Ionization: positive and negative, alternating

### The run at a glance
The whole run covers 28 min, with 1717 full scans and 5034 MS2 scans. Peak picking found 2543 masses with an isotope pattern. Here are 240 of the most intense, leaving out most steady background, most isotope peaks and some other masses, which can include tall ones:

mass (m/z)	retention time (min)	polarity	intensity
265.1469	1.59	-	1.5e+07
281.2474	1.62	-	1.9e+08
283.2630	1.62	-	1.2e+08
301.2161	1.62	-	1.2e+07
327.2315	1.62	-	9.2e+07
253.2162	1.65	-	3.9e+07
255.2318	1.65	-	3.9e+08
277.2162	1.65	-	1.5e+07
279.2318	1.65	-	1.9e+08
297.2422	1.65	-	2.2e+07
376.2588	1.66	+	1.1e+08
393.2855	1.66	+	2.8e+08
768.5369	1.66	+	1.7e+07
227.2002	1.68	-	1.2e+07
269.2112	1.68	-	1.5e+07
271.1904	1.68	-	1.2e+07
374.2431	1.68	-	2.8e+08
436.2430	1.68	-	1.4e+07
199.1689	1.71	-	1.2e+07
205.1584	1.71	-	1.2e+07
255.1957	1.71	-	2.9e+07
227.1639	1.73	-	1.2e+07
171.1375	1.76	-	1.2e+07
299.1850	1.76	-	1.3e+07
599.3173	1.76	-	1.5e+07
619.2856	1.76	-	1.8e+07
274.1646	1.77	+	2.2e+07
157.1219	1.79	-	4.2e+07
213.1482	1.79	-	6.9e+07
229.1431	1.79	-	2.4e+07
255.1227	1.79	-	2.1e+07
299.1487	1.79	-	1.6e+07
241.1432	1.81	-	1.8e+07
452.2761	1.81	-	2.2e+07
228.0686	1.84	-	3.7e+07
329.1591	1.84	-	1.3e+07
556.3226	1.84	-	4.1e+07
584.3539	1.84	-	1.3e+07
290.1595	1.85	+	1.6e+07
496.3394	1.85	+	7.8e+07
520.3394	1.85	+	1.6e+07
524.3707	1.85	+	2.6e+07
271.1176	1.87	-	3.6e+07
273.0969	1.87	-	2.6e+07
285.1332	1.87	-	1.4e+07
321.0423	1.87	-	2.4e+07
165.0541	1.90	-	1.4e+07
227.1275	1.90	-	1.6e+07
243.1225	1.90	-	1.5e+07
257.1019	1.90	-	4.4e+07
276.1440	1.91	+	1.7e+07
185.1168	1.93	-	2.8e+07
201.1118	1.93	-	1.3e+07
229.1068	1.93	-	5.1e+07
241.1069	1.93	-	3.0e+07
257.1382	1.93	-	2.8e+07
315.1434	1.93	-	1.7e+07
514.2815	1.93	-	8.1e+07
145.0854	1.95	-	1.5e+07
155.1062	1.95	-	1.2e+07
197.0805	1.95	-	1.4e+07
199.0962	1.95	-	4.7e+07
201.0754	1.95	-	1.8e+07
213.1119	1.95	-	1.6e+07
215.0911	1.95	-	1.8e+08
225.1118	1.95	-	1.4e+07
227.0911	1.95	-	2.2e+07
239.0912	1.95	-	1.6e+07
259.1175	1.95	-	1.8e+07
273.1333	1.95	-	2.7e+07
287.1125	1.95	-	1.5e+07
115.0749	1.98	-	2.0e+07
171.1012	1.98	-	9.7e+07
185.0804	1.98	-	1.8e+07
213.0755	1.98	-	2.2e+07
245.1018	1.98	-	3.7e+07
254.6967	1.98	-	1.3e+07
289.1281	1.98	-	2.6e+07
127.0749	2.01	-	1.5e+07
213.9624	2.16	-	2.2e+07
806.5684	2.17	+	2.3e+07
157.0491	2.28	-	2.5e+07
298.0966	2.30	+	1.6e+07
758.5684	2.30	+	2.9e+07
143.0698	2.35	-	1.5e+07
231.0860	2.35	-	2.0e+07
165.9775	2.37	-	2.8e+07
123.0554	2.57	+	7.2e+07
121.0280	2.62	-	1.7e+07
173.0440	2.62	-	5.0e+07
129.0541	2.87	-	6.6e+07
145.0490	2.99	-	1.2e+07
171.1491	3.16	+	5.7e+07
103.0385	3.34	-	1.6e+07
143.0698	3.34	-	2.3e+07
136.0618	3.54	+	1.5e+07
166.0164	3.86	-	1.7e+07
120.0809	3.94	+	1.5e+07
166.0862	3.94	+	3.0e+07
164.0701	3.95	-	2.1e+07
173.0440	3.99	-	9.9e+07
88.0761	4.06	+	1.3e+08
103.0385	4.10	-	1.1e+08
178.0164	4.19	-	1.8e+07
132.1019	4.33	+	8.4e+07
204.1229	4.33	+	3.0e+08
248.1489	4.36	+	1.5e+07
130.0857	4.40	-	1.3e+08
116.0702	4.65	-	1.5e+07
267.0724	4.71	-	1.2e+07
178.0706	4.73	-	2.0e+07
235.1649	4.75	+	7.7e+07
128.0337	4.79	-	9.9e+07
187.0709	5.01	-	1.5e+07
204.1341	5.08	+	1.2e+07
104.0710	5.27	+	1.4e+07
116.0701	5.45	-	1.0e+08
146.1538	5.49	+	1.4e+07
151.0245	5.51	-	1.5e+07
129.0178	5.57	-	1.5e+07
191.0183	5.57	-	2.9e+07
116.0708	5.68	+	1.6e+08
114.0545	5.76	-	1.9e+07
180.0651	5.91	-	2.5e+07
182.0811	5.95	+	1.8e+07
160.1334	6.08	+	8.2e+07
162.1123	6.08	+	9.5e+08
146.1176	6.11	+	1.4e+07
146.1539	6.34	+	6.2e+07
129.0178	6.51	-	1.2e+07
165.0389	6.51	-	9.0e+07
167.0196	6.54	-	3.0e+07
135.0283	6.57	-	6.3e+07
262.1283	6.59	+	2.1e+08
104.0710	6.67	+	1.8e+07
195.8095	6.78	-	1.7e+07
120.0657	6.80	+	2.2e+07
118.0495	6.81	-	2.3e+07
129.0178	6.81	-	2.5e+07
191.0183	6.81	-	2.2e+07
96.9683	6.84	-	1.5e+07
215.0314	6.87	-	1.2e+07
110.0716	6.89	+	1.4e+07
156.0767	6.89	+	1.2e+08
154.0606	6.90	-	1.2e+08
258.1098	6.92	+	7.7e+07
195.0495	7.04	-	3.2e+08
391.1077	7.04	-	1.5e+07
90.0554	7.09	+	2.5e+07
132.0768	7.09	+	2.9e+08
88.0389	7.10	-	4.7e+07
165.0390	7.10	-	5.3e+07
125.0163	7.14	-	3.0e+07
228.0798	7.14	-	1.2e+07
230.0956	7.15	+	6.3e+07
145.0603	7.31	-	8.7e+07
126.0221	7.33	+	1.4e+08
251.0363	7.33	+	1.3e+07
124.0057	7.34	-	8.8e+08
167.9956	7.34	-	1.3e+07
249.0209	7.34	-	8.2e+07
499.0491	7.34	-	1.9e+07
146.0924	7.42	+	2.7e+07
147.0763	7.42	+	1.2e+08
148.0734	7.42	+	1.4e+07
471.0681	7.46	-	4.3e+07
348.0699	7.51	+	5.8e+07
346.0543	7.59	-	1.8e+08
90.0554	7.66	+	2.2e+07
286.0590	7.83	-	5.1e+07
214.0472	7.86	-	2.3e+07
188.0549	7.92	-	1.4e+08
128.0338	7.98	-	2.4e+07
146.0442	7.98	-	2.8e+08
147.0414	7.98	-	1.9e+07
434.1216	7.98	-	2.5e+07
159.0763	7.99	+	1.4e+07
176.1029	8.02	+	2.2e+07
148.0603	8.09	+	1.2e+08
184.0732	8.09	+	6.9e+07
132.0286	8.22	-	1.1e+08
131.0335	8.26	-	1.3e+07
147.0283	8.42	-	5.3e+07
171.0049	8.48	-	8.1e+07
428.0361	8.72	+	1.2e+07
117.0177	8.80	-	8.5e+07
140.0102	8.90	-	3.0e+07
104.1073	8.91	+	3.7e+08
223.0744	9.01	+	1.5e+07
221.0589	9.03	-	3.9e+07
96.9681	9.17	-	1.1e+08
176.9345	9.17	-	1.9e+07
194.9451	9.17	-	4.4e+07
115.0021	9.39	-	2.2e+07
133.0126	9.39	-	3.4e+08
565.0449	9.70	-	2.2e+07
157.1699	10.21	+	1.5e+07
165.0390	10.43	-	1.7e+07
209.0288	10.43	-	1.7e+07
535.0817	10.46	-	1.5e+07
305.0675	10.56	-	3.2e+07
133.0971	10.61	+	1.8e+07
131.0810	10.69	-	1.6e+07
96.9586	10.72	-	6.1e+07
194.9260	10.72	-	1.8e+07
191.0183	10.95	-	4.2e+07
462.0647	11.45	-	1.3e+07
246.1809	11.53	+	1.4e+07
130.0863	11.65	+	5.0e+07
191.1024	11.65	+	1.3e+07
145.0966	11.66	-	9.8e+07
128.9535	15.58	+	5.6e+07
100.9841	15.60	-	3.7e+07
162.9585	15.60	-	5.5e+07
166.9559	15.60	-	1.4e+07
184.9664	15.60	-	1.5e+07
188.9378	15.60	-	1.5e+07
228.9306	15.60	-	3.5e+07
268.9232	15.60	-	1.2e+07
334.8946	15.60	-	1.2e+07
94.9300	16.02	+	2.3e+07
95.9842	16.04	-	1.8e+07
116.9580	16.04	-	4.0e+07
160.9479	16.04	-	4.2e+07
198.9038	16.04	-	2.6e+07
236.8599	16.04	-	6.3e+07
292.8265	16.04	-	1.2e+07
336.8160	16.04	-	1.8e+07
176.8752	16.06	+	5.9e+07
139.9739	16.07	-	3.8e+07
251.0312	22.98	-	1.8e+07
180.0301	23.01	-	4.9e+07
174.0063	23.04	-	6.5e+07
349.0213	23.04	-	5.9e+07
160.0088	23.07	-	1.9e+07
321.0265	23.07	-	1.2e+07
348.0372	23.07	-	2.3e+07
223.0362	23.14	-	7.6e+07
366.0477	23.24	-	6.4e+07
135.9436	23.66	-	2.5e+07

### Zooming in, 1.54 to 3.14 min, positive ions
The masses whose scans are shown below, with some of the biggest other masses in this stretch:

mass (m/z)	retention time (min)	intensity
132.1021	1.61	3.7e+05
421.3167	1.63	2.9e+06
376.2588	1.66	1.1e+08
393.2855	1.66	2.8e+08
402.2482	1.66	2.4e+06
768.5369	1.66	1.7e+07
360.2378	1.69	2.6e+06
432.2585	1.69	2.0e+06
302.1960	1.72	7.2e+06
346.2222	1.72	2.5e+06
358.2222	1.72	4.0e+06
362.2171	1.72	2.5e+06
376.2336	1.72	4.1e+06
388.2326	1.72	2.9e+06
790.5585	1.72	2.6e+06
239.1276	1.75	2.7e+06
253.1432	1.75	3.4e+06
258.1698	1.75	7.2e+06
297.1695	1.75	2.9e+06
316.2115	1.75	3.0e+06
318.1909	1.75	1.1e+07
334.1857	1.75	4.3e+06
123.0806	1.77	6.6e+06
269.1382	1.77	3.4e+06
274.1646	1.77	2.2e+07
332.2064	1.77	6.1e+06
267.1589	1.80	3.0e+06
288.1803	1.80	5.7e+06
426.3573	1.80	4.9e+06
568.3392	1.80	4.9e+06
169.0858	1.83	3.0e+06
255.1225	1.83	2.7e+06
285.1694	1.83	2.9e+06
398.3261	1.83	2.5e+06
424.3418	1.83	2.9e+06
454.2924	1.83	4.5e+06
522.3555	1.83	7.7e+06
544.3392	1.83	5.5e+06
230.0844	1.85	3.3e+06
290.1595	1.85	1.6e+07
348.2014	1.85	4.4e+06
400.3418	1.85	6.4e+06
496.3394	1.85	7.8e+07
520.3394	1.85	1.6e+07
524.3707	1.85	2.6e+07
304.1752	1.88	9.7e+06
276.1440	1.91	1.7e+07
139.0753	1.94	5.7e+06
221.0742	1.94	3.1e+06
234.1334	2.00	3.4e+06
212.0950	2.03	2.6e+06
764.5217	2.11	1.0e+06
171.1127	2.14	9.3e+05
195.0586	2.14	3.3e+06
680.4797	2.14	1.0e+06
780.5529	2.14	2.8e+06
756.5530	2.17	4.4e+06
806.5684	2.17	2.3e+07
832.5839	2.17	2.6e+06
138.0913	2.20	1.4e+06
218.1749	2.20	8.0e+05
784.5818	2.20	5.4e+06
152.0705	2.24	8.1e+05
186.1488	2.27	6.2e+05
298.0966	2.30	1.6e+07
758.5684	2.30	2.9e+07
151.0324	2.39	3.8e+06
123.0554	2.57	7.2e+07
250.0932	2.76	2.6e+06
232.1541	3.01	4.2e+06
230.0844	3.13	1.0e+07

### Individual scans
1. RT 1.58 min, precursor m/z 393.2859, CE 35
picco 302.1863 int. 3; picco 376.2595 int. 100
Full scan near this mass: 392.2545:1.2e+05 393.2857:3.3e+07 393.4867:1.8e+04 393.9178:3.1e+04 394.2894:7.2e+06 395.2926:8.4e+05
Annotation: [M+NH4]+ of C21H33N3O3; best candidate, uncertain: CC(C)(C)C(=O)Nc1cc(NC(=O)C(C)(C)C)cc(NC(=O)C(C)(C)C)c1. Likely class: Benzene and substituted derivatives.
Possible structures for C21H33N3O3 [M+NH4]+ (probability): CC(C)(C)C(=O)Nc1cc(NC(=O)C(C)(C)C)cc(NC(=O)C(C)(C)C)c1: 64%; N-[3,5-bis(2-methylbutanoylamino)phenyl]-2-methylbutanamide, CCC(C)C(=O)Nc1cc(NC(=O)C(C)CC)cc(NC(=O)C(C)CC)c1: 5%; something else: 31%
Peak formulas, by exact mass: 376.2595: C21H34N3O3+ (NH3 lost)

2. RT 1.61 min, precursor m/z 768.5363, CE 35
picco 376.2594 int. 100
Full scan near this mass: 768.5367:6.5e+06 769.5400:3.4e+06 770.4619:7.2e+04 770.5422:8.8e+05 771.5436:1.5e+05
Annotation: Appears at about the same time as scan 1, and together they fit one molecule, C21H33N3O3, as [M+NH4]+ there and [2M+NH4]+ here. Likely CC(C)(C)C(=O)Nc1cc(NC(=O)C(C)(C)C)cc(NC(=O)C(C)(C)C)c1 (C21H33N3O3, [2M+NH4]+). This ion alone may not settle the call.

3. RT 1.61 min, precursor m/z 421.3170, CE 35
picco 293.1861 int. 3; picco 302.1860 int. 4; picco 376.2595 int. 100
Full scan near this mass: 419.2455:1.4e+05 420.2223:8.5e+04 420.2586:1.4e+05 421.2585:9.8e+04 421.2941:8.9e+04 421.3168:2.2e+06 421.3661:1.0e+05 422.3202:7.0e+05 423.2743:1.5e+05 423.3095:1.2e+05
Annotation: Mass differences fit C2H7N to 376.2595. Ranked ion formulas (unconfirmed): C23H41N4O3+, score 0.36.

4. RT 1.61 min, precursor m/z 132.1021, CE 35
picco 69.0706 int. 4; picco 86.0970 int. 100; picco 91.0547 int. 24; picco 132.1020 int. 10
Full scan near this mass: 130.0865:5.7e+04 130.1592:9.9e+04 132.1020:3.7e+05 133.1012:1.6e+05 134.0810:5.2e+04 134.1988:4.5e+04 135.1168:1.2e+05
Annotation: Likely formula C6H13NO2 ([M+H]+, ion C6H14NO2+). Likely class: Carboxylic acids and derivatives. A better scan would help confirm this.
Possible structures for C6H13NO2 [M+H]+ (probability): Isoleucine, CCC(C)C(N)C(=O)O: 48%; Leucine, CC(C)CC(N)C(=O)O: 8%; Norleucine, CCCCC(N)C(=O)O: 3%; something else: 41%
Peak formulas, by exact mass: 132.1020: precursor; 86.0970: C5H12N+ (CH2O2 lost)

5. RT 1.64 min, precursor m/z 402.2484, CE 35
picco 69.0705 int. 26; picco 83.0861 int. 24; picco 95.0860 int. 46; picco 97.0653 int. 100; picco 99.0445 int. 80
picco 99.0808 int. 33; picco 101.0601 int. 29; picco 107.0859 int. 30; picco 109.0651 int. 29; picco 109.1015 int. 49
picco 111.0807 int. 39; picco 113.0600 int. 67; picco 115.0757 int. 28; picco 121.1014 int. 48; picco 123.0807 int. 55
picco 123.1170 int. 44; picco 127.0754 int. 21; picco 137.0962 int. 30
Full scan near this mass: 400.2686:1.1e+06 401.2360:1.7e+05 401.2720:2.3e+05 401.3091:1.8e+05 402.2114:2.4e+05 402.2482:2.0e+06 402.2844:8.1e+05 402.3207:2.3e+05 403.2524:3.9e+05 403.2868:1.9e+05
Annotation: Best ion formula, uncertain: C20H36NO7+.
Peak formulas, by exact mass: 137.0962: C9H13O+; 127.0754: C7H11O2+; 123.1170: C9H15+; 123.0807: C8H11O+; 121.1014: C9H13+; 115.0757: C6H11O2+; 113.0600: C6H9O2+; 111.0807: C7H11O+; 109.1015: C8H13+; 109.0651: C7H9O+; 107.0859: C8H11+; 101.0601: C5H9O2+; 99.0808: C6H11O+; 99.0445: C5H7O2+; 97.0653: C6H9O+; 95.0860: C7H11+; 83.0861: C6H11+; 69.0705: C5H9+

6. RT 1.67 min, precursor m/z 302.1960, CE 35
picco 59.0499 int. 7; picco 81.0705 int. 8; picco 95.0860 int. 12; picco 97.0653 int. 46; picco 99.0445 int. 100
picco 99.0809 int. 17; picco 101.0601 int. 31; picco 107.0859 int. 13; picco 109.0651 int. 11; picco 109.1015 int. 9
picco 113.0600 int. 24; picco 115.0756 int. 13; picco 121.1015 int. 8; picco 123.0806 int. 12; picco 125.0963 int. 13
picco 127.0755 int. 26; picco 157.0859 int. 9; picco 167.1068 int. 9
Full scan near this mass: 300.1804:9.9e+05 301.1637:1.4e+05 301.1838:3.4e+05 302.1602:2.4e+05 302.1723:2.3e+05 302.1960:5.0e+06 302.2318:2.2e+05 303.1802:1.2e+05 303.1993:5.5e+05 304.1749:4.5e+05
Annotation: Likely formula C15H24O5 ([M+NH4]+, ion C15H28NO5+).
Peak formulas, by exact mass: 167.1068: C10H15O2+; 157.0859: C8H13O3+; 127.0755: C7H11O2+; 125.0963: C8H13O+; 123.0806: C8H11O+; 121.1015: C9H13+; 115.0756: C6H11O2+; 113.0600: C6H9O2+; 109.1015: C8H13+; 109.0651: C7H9O+; 107.0859: C8H11+; 101.0601: C5H9O2+; 99.0809: C6H11O+; 99.0445: C5H7O2+; 97.0653: C6H9O+; 95.0860: C7H11+; 81.0705: C6H9+; 59.0499: C3H7O+

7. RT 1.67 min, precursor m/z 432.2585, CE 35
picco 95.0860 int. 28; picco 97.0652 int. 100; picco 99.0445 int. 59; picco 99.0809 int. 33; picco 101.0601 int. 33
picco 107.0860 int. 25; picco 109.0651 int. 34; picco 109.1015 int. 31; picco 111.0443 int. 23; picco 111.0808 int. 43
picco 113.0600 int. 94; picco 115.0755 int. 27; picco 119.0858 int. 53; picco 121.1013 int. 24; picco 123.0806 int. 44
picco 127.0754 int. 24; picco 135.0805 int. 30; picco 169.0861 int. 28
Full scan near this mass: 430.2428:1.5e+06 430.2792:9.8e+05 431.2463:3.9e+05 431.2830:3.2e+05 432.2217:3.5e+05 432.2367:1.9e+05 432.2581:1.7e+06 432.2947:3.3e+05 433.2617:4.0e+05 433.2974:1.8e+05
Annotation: Likely formula C21H34O8 ([M+NH4]+, ion C21H38NO8+).
Peak formulas, by exact mass: 169.0861: C9H13O3+; 135.0805: C9H11O+; 127.0754: C7H11O2+; 123.0806: C8H11O+; 121.1013: C9H13+; 119.0858: C9H11+; 115.0755: C6H11O2+; 113.0600: C6H9O2+; 111.0808: C7H11O+; 111.0443: C6H7O2+; 109.1015: C8H13+; 109.0651: C7H9O+; 107.0860: C8H11+; 101.0601: C5H9O2+; 99.0809: C6H11O+; 99.0445: C5H7O2+; 97.0652: C6H9O+; 95.0860: C7H11+

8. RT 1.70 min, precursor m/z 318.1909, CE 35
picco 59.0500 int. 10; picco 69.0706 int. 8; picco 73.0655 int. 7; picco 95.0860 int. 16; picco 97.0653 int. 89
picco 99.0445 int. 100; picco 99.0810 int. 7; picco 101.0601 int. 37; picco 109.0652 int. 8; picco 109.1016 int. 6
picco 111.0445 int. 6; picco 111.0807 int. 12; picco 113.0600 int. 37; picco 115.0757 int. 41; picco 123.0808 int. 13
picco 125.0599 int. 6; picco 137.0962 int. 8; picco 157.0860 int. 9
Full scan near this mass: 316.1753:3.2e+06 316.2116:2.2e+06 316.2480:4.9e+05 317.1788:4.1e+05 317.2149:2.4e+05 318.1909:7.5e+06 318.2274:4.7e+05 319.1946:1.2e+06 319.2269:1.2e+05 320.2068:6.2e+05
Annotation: Likely formula C15H24O6 ([M+NH4]+, ion C15H28NO6+).
Possible structures for C15H24O6 [M+NH4]+ (probability): CC=COC1C(C2COC(C)(C)O2)OC2OC(C)(C)OC21: 11%; something else: 89%
Peak formulas, by exact mass: 157.0860: C8H13O3+; 137.0962: C9H13O+; 125.0599: C7H9O2+; 123.0808: C8H11O+; 115.0757: C6H11O2+; 113.0600: C6H9O2+; 111.0807: C7H11O+; 111.0445: C6H7O2+; 109.1016: C8H13+; 109.0652: C7H9O+; 101.0601: C5H9O2+; 99.0810: C6H11O+; 99.0445: C5H7O2+; 97.0653: C6H9O+; 95.0860: C7H11+; 73.0655: C4H9O+; 69.0706: C5H9+; 59.0500: C3H7O+

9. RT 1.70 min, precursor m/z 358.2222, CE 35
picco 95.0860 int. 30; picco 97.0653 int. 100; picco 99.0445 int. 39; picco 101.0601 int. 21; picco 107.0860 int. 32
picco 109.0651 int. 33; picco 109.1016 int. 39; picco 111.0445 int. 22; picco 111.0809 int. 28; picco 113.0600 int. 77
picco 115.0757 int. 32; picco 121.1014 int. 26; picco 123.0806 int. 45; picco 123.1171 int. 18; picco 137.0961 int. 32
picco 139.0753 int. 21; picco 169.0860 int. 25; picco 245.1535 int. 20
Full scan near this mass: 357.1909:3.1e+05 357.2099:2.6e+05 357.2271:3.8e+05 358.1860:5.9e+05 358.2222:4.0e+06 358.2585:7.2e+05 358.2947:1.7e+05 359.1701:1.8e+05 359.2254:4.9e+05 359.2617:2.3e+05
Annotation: Likely formula C18H28O6 ([M+NH4]+, ion C18H32NO6+).
Peak formulas, by exact mass: 245.1535: C16H21O2+; 169.0860: C9H13O3+; 139.0753: C8H11O2+; 137.0961: C9H13O+; 123.1171: C9H15+; 123.0806: C8H11O+; 121.1014: C9H13+; 115.0757: C6H11O2+; 113.0600: C6H9O2+; 111.0809: C7H11O+; 111.0445: C6H7O2+; 109.1016: C8H13+; 109.0651: C7H9O+; 107.0860: C8H11+; 101.0601: C5H9O2+; 99.0445: C5H7O2+; 97.0653: C6H9O+; 95.0860: C7H11+

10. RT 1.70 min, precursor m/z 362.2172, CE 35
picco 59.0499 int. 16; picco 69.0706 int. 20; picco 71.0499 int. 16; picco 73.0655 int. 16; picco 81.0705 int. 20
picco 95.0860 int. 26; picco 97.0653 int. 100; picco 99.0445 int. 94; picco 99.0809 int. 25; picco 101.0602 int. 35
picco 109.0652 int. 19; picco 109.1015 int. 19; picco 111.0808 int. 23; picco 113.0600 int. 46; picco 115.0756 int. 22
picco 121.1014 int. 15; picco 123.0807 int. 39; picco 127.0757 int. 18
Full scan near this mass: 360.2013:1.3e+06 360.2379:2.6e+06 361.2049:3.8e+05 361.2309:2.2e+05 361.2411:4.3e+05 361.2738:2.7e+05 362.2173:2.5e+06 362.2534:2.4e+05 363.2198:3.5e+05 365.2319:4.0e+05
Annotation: Likely formula C17H28O7 ([M+NH4]+, ion C17H32NO7+).
Peak formulas, by exact mass: 127.0757: C7H11O2+; 123.0807: C8H11O+; 121.1014: C9H13+; 115.0756: C6H11O2+; 113.0600: C6H9O2+; 111.0808: C7H11O+; 109.1015: C8H13+; 109.0652: C7H9O+; 101.0602: C5H9O2+; 99.0809: C6H11O+; 99.0445: C5H7O2+; 97.0653: C6H9O+; 95.0860: C7H11+; 81.0705: C6H9+; 73.0655: C4H9O+; 71.0499: C4H7O+; 69.0706: C5H9+; 59.0499: C3H7O+

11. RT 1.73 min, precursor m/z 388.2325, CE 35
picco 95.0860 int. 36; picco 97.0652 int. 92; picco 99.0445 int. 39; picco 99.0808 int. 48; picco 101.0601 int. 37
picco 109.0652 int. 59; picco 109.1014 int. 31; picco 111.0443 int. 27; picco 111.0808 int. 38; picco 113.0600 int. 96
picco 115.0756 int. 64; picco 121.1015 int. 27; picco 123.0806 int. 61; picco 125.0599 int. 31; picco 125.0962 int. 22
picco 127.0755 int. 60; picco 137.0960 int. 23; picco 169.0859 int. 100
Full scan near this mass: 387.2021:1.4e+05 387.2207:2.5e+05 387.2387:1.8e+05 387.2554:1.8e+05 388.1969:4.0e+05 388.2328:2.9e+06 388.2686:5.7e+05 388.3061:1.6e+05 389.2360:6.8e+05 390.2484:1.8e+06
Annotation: Best ion formula, uncertain: C19H34NO7+.
Peak formulas, by exact mass: 169.0859: C9H13O3+; 137.0960: C9H13O+; 127.0755: C7H11O2+; 125.0962: C8H13O+; 125.0599: C7H9O2+; 123.0806: C8H11O+; 121.1015: C9H13+; 115.0756: C6H11O2+; 113.0600: C6H9O2+; 111.0808: C7H11O+; 111.0443: C6H7O2+; 109.1014: C8H13+; 109.0652: C7H9O+; 101.0601: C5H9O2+; 99.0808: C6H11O+; 99.0445: C5H7O2+; 97.0652: C6H9O+; 95.0860: C7H11+

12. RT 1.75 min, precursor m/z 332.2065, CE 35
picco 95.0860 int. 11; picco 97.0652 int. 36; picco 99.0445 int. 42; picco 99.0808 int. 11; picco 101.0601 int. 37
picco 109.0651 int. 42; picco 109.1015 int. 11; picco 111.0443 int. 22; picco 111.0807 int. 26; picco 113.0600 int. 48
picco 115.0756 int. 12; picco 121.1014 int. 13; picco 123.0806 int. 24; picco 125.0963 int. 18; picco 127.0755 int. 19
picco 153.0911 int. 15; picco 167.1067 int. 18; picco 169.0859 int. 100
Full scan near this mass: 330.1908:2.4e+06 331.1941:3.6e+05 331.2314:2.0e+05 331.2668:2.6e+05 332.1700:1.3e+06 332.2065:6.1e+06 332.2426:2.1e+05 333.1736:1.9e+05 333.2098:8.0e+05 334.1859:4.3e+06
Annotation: Likely formula C16H26O6 ([M+NH4]+, ion C16H30NO6+).
Peak formulas, by exact mass: 169.0859: C9H13O3+; 167.1067: C10H15O2+; 153.0911: C9H13O2+; 127.0755: C7H11O2+; 125.0963: C8H13O+; 123.0806: C8H11O+; 121.1014: C9H13+; 115.0756: C6H11O2+; 113.0600: C6H9O2+; 111.0807: C7H11O+; 111.0443: C6H7O2+; 109.1015: C8H13+; 109.0651: C7H9O+; 101.0601: C5H9O2+; 99.0808: C6H11O+; 99.0445: C5H7O2+; 97.0652: C6H9O+; 95.0860: C7H11+

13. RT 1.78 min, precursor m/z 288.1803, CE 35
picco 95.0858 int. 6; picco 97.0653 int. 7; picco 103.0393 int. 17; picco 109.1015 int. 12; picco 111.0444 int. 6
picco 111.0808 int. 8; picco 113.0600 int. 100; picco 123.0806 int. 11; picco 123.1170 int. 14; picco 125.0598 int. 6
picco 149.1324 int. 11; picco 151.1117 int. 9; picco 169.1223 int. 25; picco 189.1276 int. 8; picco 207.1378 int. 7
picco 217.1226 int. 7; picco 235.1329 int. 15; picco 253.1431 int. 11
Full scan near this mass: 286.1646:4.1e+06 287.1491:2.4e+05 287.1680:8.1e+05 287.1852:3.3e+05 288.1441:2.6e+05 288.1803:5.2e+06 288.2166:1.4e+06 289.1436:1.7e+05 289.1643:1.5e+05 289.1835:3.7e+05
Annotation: Likely formula C14H22O5 ([M+NH4]+, ion C14H26NO5+).
Peak formulas, by exact mass: 253.1431: C14H21O4+ (H2O + NH3 lost); 235.1329: C14H19O3+ (2 H2O + NH3 lost); 217.1226: C14H17O2+; 207.1378: C13H19O2+; 189.1276: C13H17O+; 169.1223: C10H17O2+; 151.1117: C10H15O+; 149.1324: C11H17+; 125.0598: C7H9O2+; 123.1170: C9H15+; 123.0806: C8H11O+; 113.0600: C6H9O2+; 111.0808: C7H11O+; 111.0444: C6H7O2+; 109.1015: C8H13+; 103.0393: C4H7O3+; 97.0653: C6H9O+; 95.0858: C7H11+

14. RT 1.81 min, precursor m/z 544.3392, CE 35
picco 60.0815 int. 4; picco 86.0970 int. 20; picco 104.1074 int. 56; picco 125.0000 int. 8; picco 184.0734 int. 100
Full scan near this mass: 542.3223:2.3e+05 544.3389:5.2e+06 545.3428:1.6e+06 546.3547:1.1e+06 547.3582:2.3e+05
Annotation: A weak lead: LPC 20:4, C28H50NO7P, [M+H]+.
Peak formulas, by exact mass: 184.0734: C5H15NO4P+; 125.0000: C2H6O4P+; 104.1074: C5H14NO+; 86.0970: C5H12N+; 60.0815: C3H10N+

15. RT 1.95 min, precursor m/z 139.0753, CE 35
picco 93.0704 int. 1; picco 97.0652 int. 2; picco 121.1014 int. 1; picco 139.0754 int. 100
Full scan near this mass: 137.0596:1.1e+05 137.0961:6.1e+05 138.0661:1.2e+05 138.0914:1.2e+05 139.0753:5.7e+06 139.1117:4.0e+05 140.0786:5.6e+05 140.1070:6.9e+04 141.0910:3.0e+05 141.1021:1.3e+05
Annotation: Likely formula C8H10O2 ([M+H]+, ion C8H11O2+).
Possible structures for C8H10O2 [M+H]+ (probability): 3-Acetyl-2,5-dimethylfuran, CC(=O)c1cc(C)oc1C: 14%; 2-Acetyl-3,5-dimethylfuran, CC(=O)c1oc(C)cc1C: 6%; something else: 80%
Peak formulas, by exact mass: 139.0754: precursor; 97.0652: C6H9O+ (C2H2O lost); 93.0704: C7H9+ (CH2O2 lost)

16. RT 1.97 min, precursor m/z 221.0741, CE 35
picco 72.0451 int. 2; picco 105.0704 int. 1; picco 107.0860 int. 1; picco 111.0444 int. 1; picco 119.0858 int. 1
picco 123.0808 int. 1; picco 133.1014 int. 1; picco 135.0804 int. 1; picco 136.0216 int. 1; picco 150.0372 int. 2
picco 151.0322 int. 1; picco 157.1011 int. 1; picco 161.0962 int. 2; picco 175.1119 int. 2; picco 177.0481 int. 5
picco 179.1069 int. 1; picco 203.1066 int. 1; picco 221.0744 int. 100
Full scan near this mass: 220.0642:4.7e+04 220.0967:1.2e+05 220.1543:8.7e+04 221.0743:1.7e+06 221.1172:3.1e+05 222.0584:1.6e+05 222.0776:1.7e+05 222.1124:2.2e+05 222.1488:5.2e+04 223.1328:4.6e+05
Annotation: [M+H]+ of C11H12N2OS; best candidate, uncertain: 2-(4-Morpholinyl)benzothiazole, c1ccc2sc(N3CCOCC3)nc2c1.
Possible structures for C11H12N2OS [M+H]+ (probability): 2-(4-Morpholinyl)benzothiazole, c1ccc2sc(N3CCOCC3)nc2c1: 60%; 1-(3-amino-4,6-dimethyl-2-thieno[2,3-b]pyridinyl)ethanone, CC(=O)c1sc2nc(C)cc(C)c2c1N: 17%; something else: 23%
Peak formulas, by exact mass: 221.0744: precursor; 177.0481: C9H9N2S+ (C2H4O lost); 161.0962: C11H13O+ (N2S lost); 151.0322: C7H7N2S+ (C4H6O lost); 150.0372: C8H8NS+ (C3H5NO lost); 136.0216: C7H6NS+ (C4H7NO lost); 135.0804: C9H11O+ (C2H2N2S lost); 133.1014: C10H13+ (CN2OS lost); 123.0808: C8H11O+ (C3H2N2S lost); 119.0858: C9H11+; 107.0860: C8H11+; 105.0704: C8H9+; 72.0451: C3H6NO+

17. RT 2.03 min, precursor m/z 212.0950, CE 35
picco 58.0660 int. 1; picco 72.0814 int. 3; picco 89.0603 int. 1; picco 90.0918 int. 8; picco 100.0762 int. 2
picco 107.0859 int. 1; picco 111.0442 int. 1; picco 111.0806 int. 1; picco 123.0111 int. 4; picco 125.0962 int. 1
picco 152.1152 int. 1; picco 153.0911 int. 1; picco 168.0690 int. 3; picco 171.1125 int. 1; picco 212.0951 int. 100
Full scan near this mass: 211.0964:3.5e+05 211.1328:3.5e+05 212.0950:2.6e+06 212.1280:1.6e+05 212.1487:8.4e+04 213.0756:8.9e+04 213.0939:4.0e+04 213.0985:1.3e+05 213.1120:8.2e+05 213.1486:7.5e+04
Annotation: Ion formula C7H18NO4S+; adduct and structure open. Likely class: Organic sulfonic acids and derivatives.
Peak formulas, by exact mass: 212.0951: precursor; 168.0690: C5H14NO3S+ (C2H4O lost); 123.0111: C3H7O3S+ (C4H11NO lost); 111.0806: C7H11O+; 111.0442: C6H7O2+; 100.0762: C5H10NO+; 90.0918: C4H12NO+; 89.0603: C4H9O2+; 72.0814: C4H10N+; 58.0660: C3H8N+

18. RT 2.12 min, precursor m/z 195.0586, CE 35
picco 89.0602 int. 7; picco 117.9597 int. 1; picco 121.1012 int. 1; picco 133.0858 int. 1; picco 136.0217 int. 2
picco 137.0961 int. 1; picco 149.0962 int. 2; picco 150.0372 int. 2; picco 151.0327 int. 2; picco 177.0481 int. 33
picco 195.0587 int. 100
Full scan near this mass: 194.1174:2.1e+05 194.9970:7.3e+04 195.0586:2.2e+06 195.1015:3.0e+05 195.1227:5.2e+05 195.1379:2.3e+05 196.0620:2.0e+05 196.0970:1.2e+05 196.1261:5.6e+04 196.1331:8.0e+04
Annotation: Mass differences fit H2O to 177.0481. Ranked ion formulas (unconfirmed): C9H11N2OS+, score 0.46.

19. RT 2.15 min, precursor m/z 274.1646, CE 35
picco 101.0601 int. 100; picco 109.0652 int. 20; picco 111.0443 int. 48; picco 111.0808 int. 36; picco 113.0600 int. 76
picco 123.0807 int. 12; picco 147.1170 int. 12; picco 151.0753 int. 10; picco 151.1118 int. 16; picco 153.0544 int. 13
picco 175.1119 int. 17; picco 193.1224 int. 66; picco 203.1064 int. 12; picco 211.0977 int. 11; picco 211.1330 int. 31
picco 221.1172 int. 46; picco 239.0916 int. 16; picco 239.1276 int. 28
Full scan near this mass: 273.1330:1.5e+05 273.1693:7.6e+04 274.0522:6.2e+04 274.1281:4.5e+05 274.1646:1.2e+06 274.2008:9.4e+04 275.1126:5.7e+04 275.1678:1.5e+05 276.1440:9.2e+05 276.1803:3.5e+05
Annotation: Likely formula C13H20O5 ([M+NH4]+, ion C13H24NO5+).
Peak formulas, by exact mass: 239.1276: C13H19O4+ (H2O + NH3 lost); 221.1172: C13H17O3+ (2 H2O + NH3 lost); 211.1330: C12H19O3+ (CH5NO2 lost); 211.0977: C11H15O4+; 203.1064: C13H15O2+; 193.1224: C12H17O2+; 175.1119: C12H15O+; 151.1118: C10H15O+; 147.1170: C11H15+; 123.0807: C8H11O+; 113.0600: C6H9O2+; 111.0808: C7H11O+; 111.0443: C6H7O2+; 109.0652: C7H9O+; 101.0601: C5H9O2+

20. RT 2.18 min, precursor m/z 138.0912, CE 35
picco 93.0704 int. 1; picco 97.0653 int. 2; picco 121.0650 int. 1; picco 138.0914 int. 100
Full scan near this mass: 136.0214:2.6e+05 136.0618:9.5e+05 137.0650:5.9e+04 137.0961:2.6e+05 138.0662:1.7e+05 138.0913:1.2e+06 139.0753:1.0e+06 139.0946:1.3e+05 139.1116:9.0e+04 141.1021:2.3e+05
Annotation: Ion formula C8H12NO+; adduct and structure open.
Peak formulas, by exact mass: 138.0914: precursor; 121.0650: C8H9O+ (NH3 lost); 97.0653: C6H9O+ (C2H3N lost); 93.0704: C7H9+ (CH3NO lost)

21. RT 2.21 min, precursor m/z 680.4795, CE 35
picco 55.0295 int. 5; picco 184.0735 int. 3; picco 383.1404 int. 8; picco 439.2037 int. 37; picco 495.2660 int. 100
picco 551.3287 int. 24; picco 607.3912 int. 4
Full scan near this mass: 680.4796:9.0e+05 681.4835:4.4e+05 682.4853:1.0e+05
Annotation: [M+NH4]+ of C42H63O4P; a weak lead is Tris(2,4-di-tert-butylphenyl)phosphate, CC(C)(C)c1ccc(OP(=O)(Oc2ccc(C(C)(C)C)cc2C(C)(C)C)Oc2ccc(C(C)(C)C)cc2C(C)(C)C)c(C(C)(C)C)c1 or something close to it.
Possible structures for C42H63O4P [M+NH4]+ (probability): Tris(2,4-di-tert-butylphenyl)phosphate, CC(C)(C)c1ccc(OP(=O)(Oc2ccc(C(C)(C)C)cc2C(C)(C)C)Oc2ccc(C(C)(C)C)cc2C(C)(C)C)c(C(C)(C)C)c1: 47%; tris(3,5-ditert-butylphenyl) phosphate, CC(C)(C)c1cc(OP(=O)(Oc2cc(C(C)(C)C)cc(C(C)(C)C)c2)Oc2cc(C(C)(C)C)cc(C(C)(C)C)c2)cc(C(C)(C)C)c1: 3%; something else: 50%
Peak formulas, by exact mass: 551.3287: C34H48O4P+; 495.2660: C30H40O4P+; 439.2037: C26H32O4P+; 383.1404: C22H24O4P+

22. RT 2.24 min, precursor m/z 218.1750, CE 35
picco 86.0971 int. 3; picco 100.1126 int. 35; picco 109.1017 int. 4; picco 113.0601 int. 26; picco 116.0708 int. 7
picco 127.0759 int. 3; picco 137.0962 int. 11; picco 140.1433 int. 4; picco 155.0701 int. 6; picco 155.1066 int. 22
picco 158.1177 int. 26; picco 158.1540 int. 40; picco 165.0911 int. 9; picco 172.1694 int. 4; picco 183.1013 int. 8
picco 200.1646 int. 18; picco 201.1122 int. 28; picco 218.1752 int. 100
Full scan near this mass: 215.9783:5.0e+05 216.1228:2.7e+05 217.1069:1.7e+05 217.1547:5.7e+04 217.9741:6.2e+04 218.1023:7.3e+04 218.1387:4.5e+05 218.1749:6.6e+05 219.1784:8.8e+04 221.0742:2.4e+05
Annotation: Likely formula C11H23NO3 ([M+H]+, ion C11H24NO3+).
Peak formulas, by exact mass: 218.1752: precursor; 200.1646: C11H22NO2+ (H2O lost); 172.1694: C10H22NO+ (CH2O2 lost); 158.1540: C9H20NO+ (C2H4O2 lost); 158.1177: C8H16NO2+ (C3H8O lost); 155.1066: C9H15O2+; 140.1433: C9H18N+ (C2H6O3 lost); 137.0962: C9H13O+; 116.0708: C5H10NO2+; 113.0601: C6H9O2+; 109.1017: C8H13+; 100.1126: C6H14N+; 86.0971: C5H12N+

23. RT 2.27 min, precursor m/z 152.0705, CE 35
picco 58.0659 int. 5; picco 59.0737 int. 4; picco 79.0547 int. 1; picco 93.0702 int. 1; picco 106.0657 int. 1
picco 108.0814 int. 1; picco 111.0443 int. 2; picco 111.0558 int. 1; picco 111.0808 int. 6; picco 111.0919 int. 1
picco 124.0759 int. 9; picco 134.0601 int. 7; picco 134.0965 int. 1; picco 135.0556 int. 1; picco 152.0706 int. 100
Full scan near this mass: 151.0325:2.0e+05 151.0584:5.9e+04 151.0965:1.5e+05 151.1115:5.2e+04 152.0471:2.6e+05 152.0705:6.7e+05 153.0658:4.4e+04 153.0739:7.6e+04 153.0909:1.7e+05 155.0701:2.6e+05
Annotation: Likely formula C8H9NO2 ([M+H]+, ion C8H10NO2+).
Peak formulas, by exact mass: 152.0706: precursor; 134.0601: C8H8NO+ (H2O lost); 124.0759: C7H10NO+ (CO lost); 111.0443: C6H7O2+ (C2H3N lost); 108.0814: C7H10N+ (CO2 lost); 106.0657: C7H8N+ (CH2O2 lost); 93.0702: C7H9+ (CHNO2 lost); 79.0547: C6H7+ (C2H3NO2 lost)

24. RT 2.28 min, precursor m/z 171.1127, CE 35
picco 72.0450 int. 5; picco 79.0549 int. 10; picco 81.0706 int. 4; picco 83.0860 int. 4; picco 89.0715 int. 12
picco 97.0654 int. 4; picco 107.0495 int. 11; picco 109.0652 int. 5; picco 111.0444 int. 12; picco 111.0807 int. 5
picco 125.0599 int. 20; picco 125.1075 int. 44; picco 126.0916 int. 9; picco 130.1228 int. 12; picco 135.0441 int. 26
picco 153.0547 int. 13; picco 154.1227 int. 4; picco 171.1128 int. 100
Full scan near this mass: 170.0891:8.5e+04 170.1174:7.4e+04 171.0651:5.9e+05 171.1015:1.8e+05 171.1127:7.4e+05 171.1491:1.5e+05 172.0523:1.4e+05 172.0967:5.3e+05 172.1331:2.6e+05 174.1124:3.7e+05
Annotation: Likely formula C8H14N2O2 ([M+H]+, ion C8H15N2O2+). The spectrum may be mixed.
Possible structures for C8H14N2O2 [M+H]+ (probability): 2-methyl-5-propan-2-yl-2,5-dihydropyrazine-3,6-diol, CC1N=C(O)C(C(C)C)N=C1O: 10%; something else: 90%
Peak formulas, by exact mass: 171.1128: precursor; 126.0916: C7H12NO+ (CH3NO lost); 125.1075: C7H13N2+ (CH2O2 lost); 125.0599: C7H9O2+ (CH6N2 lost); 111.0807: C7H11O+ (CH4N2O lost); 111.0444: C6H7O2+ (C2H8N2 lost); 109.0652: C7H9O+ (CH6N2O lost); 107.0495: C7H7O+; 97.0654: C6H9O+ (C2H6N2O lost); 89.0715: C3H9N2O+ (C5H6O lost); 83.0860: C6H11+ (C2H4N2O2 lost); 81.0706: C6H9+ (C2H6N2O2 lost); 79.0549: C6H7+ (C2H8N2O2 lost); 72.0450: C3H6NO+ (C5H9NO lost)

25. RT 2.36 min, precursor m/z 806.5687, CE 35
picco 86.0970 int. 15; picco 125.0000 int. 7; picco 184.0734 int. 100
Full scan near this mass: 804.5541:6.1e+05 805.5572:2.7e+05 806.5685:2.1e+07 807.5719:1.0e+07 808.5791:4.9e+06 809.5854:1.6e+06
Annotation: phosphatidylcholine; PC 38:6; C46H80NO8P; [M+H]+.
Peak formulas, by exact mass: 184.0734: C5H15NO4P+; 125.0000: C2H6O4P+; 86.0970: C5H12N+

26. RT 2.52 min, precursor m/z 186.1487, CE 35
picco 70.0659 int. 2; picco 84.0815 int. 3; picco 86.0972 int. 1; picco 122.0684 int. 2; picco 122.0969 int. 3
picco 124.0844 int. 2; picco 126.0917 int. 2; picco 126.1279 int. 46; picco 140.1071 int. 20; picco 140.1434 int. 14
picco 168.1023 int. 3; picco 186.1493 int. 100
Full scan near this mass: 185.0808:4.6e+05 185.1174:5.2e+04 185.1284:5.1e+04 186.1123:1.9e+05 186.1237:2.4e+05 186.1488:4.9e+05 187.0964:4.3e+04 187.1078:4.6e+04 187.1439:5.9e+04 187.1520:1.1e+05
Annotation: Likely formula C10H19NO2 ([M+H]+, ion C10H20NO2+). Likely class: Carboxylic acids and derivatives.
Peak formulas, by exact mass: 186.1493: precursor; 140.1434: C9H18N+ (CH2O2 lost); 140.1071: C8H14NO+ (C2H6O lost); 126.1279: C8H16N+ (C2H4O2 lost); 122.0969: C8H12N+; 84.0815: C5H10N+

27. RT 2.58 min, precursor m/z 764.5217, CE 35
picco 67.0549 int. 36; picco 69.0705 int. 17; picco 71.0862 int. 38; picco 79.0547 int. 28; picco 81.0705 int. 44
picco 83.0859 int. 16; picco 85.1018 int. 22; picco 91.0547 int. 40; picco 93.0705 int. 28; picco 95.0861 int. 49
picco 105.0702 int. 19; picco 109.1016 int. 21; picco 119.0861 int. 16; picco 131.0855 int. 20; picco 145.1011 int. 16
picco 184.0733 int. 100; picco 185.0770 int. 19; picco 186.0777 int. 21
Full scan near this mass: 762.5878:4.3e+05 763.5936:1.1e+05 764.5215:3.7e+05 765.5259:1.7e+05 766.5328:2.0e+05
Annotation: Ion formula C43H75NO8P+; adduct and structure open. Likely class: Glycerophospholipids.
Peak formulas, by exact mass: 184.0733: C5H15NO4P+; 145.1011: C11H13+; 131.0855: C10H11+; 119.0861: C9H11+; 109.1016: C8H13+; 105.0702: C8H9+; 95.0861: C7H11+; 93.0705: C7H9+; 91.0547: C7H7+; 85.1018: C6H13+; 83.0859: C6H11+; 81.0705: C6H9+; 79.0547: C6H7+; 71.0862: C5H11+; 69.0705: C5H9+; 67.0549: C5H7+

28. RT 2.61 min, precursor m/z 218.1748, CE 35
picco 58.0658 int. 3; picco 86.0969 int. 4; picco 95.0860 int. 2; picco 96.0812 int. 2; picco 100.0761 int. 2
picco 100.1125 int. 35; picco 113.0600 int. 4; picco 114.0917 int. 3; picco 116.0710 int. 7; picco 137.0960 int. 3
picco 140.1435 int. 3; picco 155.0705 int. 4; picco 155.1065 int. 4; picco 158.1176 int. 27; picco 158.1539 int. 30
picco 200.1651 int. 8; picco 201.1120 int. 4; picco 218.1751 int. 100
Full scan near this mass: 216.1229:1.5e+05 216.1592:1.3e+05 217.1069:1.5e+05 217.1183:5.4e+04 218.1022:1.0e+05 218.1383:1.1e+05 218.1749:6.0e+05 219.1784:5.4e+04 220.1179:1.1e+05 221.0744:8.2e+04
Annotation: Ion formula C11H24NO3+; adduct and structure open.
Peak formulas, by exact mass: 218.1751: precursor; 200.1651: C11H22NO2+ (H2O lost); 158.1539: C9H20NO+ (C2H4O2 lost); 158.1176: C8H16NO2+ (C3H8O lost); 155.1065: C9H15O2+; 140.1435: C9H18N+ (C2H6O3 lost); 137.0960: C9H13O+; 116.0710: C5H10NO2+; 114.0917: C6H12NO+; 113.0600: C6H9O2+; 100.1125: C6H14N+; 100.0761: C5H10NO+; 96.0812: C6H10N+; 95.0860: C7H11+; 86.0969: C5H12N+; 58.0658: C3H8N+

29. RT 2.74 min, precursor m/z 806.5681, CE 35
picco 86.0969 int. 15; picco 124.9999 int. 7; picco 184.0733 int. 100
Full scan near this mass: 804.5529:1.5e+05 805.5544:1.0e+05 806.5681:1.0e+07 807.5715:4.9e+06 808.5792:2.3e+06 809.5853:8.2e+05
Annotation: Lipid: PC 38:6 (C46H80NO8P, [M+H]+). Only the total of carbons and double bonds is known.
Peak formulas, by exact mass: 184.0733: C5H15NO4P+; 124.9999: C2H6O4P+; 86.0969: C5H12N+

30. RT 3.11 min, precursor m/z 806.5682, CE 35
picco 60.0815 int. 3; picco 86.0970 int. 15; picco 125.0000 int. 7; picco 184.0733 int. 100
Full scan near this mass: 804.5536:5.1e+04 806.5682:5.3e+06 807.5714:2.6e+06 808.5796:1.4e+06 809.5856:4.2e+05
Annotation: [M+H]+ of PC 38:6, C46H80NO8P (rule-based lipid annotation).
Peak formulas, by exact mass: 184.0733: C5H15NO4P+; 125.0000: C2H6O4P+; 86.0970: C5H12N+

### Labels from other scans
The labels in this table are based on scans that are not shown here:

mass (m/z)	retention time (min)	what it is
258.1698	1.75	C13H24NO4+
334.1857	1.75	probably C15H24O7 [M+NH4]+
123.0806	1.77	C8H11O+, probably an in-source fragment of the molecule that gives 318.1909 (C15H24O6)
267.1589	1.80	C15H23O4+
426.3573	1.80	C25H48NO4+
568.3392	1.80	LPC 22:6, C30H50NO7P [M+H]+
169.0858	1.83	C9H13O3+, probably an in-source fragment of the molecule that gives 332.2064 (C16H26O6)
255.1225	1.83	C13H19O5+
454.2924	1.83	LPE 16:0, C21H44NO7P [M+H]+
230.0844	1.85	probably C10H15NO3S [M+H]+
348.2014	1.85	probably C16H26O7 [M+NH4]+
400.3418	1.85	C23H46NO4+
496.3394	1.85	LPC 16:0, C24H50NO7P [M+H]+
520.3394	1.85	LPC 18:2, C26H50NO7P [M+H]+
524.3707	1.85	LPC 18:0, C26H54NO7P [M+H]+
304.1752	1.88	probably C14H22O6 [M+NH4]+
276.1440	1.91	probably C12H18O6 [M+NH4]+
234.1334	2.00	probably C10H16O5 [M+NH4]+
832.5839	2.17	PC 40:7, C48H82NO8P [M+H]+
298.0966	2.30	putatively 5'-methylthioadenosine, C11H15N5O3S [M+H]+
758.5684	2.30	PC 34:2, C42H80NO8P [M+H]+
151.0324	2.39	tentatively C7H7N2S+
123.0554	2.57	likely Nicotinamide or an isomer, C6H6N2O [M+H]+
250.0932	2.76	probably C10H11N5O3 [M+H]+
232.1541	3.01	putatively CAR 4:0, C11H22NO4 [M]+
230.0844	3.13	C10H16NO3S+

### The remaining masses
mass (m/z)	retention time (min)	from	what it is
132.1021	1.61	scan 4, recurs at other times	probably C6H13NO2 [M+H]+ (perhaps background, or a peak's tail)
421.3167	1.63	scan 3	not assigned
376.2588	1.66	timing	probably [M+H]+ of the molecule that gives 768.5369 (C21H33N3O3), usually a lab contaminant
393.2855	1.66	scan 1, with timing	probably [M+NH4]+ of the molecule that gives 768.5369 (C21H33N3O3), usually a lab contaminant
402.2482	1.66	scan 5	tentatively C20H36NO7+, in a PEG-type series, so probably a contaminant
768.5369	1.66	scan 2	likely CC(C)(C)C(=O)Nc1cc(NC(=O)C(C)(C)C)cc(NC(=O)C(C)(C)C)c1, C21H33N3O3 [2M+NH4]+, usually a lab contaminant
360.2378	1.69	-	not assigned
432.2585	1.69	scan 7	probably C21H34O8 [M+NH4]+, in a PEG-type series, so probably a contaminant
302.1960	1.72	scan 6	probably C15H24O5 [M+NH4]+
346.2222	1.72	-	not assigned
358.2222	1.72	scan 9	probably C18H28O6 [M+NH4]+, in a PEG-type series, so probably a contaminant
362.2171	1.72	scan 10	probably C17H28O7 [M+NH4]+
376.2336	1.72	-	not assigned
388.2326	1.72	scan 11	tentatively C19H34NO7+, in a PEG-type series, so probably a contaminant
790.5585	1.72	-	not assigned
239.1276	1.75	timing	probably [M+H-H2O]+ of the molecule that gives 274.1646 (C13H20O5)
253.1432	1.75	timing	probably [M+H-H2O]+ of the molecule that gives 288.1803 (C14H22O5)
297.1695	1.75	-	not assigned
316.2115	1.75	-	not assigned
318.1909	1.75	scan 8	probably C15H24O6 [M+NH4]+
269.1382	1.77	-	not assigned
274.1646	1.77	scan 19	probably C13H20O5 [M+NH4]+
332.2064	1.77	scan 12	probably C16H26O6 [M+NH4]+
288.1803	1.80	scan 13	probably C14H22O5 [M+NH4]+
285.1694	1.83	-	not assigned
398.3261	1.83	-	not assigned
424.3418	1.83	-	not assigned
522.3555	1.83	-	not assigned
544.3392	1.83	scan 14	tentatively LPC 20:4, C28H50NO7P [M+H]+
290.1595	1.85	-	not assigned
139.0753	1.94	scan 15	probably C8H10O2 [M+H]+, in a PEG-type series, so probably a contaminant
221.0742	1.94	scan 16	tentatively 2-(4-Morpholinyl)benzothiazole, C11H12N2OS [M+H]+, usually a lab contaminant
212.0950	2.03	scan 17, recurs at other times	C7H18NO4S+ (perhaps background, or a peak's tail)
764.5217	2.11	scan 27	C43H75NO8P+
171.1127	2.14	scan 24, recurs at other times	probably C8H14N2O2 [M+H]+ (the spectrum may be mixed) (perhaps background, or a peak's tail)
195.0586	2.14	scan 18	not assigned
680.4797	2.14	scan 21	tentatively Tris(2,4-di-tert-butylphenyl)phosphate or an isomer, C42H63O4P [M+NH4]+, usually a lab contaminant
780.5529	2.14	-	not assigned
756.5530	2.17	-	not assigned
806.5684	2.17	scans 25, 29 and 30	PC 38:6, C46H80NO8P [M+H]+
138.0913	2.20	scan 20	C8H12NO+
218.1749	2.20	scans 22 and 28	probably C11H23NO3 [M+H]+
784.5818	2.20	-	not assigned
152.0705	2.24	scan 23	probably C8H9NO2 [M+H]+
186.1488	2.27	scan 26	probably C10H19NO2 [M+H]+

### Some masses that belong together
- At 1.66 min, 3 masses probably come from one molecule, likely CC(C)(C)C(=O)Nc1cc(NC(=O)C(C)(C)C)cc(NC(=O)C(C)(C)C)c1 (C21H33N3O3), usually a lab contaminant: 768.5369 [2M+NH4]+, 376.2588 [M+H]+ and 393.2855 [M+NH4]+.
- At 1.75 min, 2 masses probably come from one molecule, C15H24O6: 318.1909 [M+NH4]+ and 123.0806 fragment.
- At 1.77 min, 2 masses probably come from one molecule, C13H20O5: 274.1646 [M+NH4]+ and 239.1276 [M+H-H2O]+.
- At 1.77 min, 2 masses probably come from one molecule, C16H26O6: 332.2064 [M+NH4]+ and 169.0858 fragment.
- At 1.80 min, 2 masses probably come from one molecule, C14H22O5: 288.1803 [M+NH4]+ and 253.1432 [M+H-H2O]+.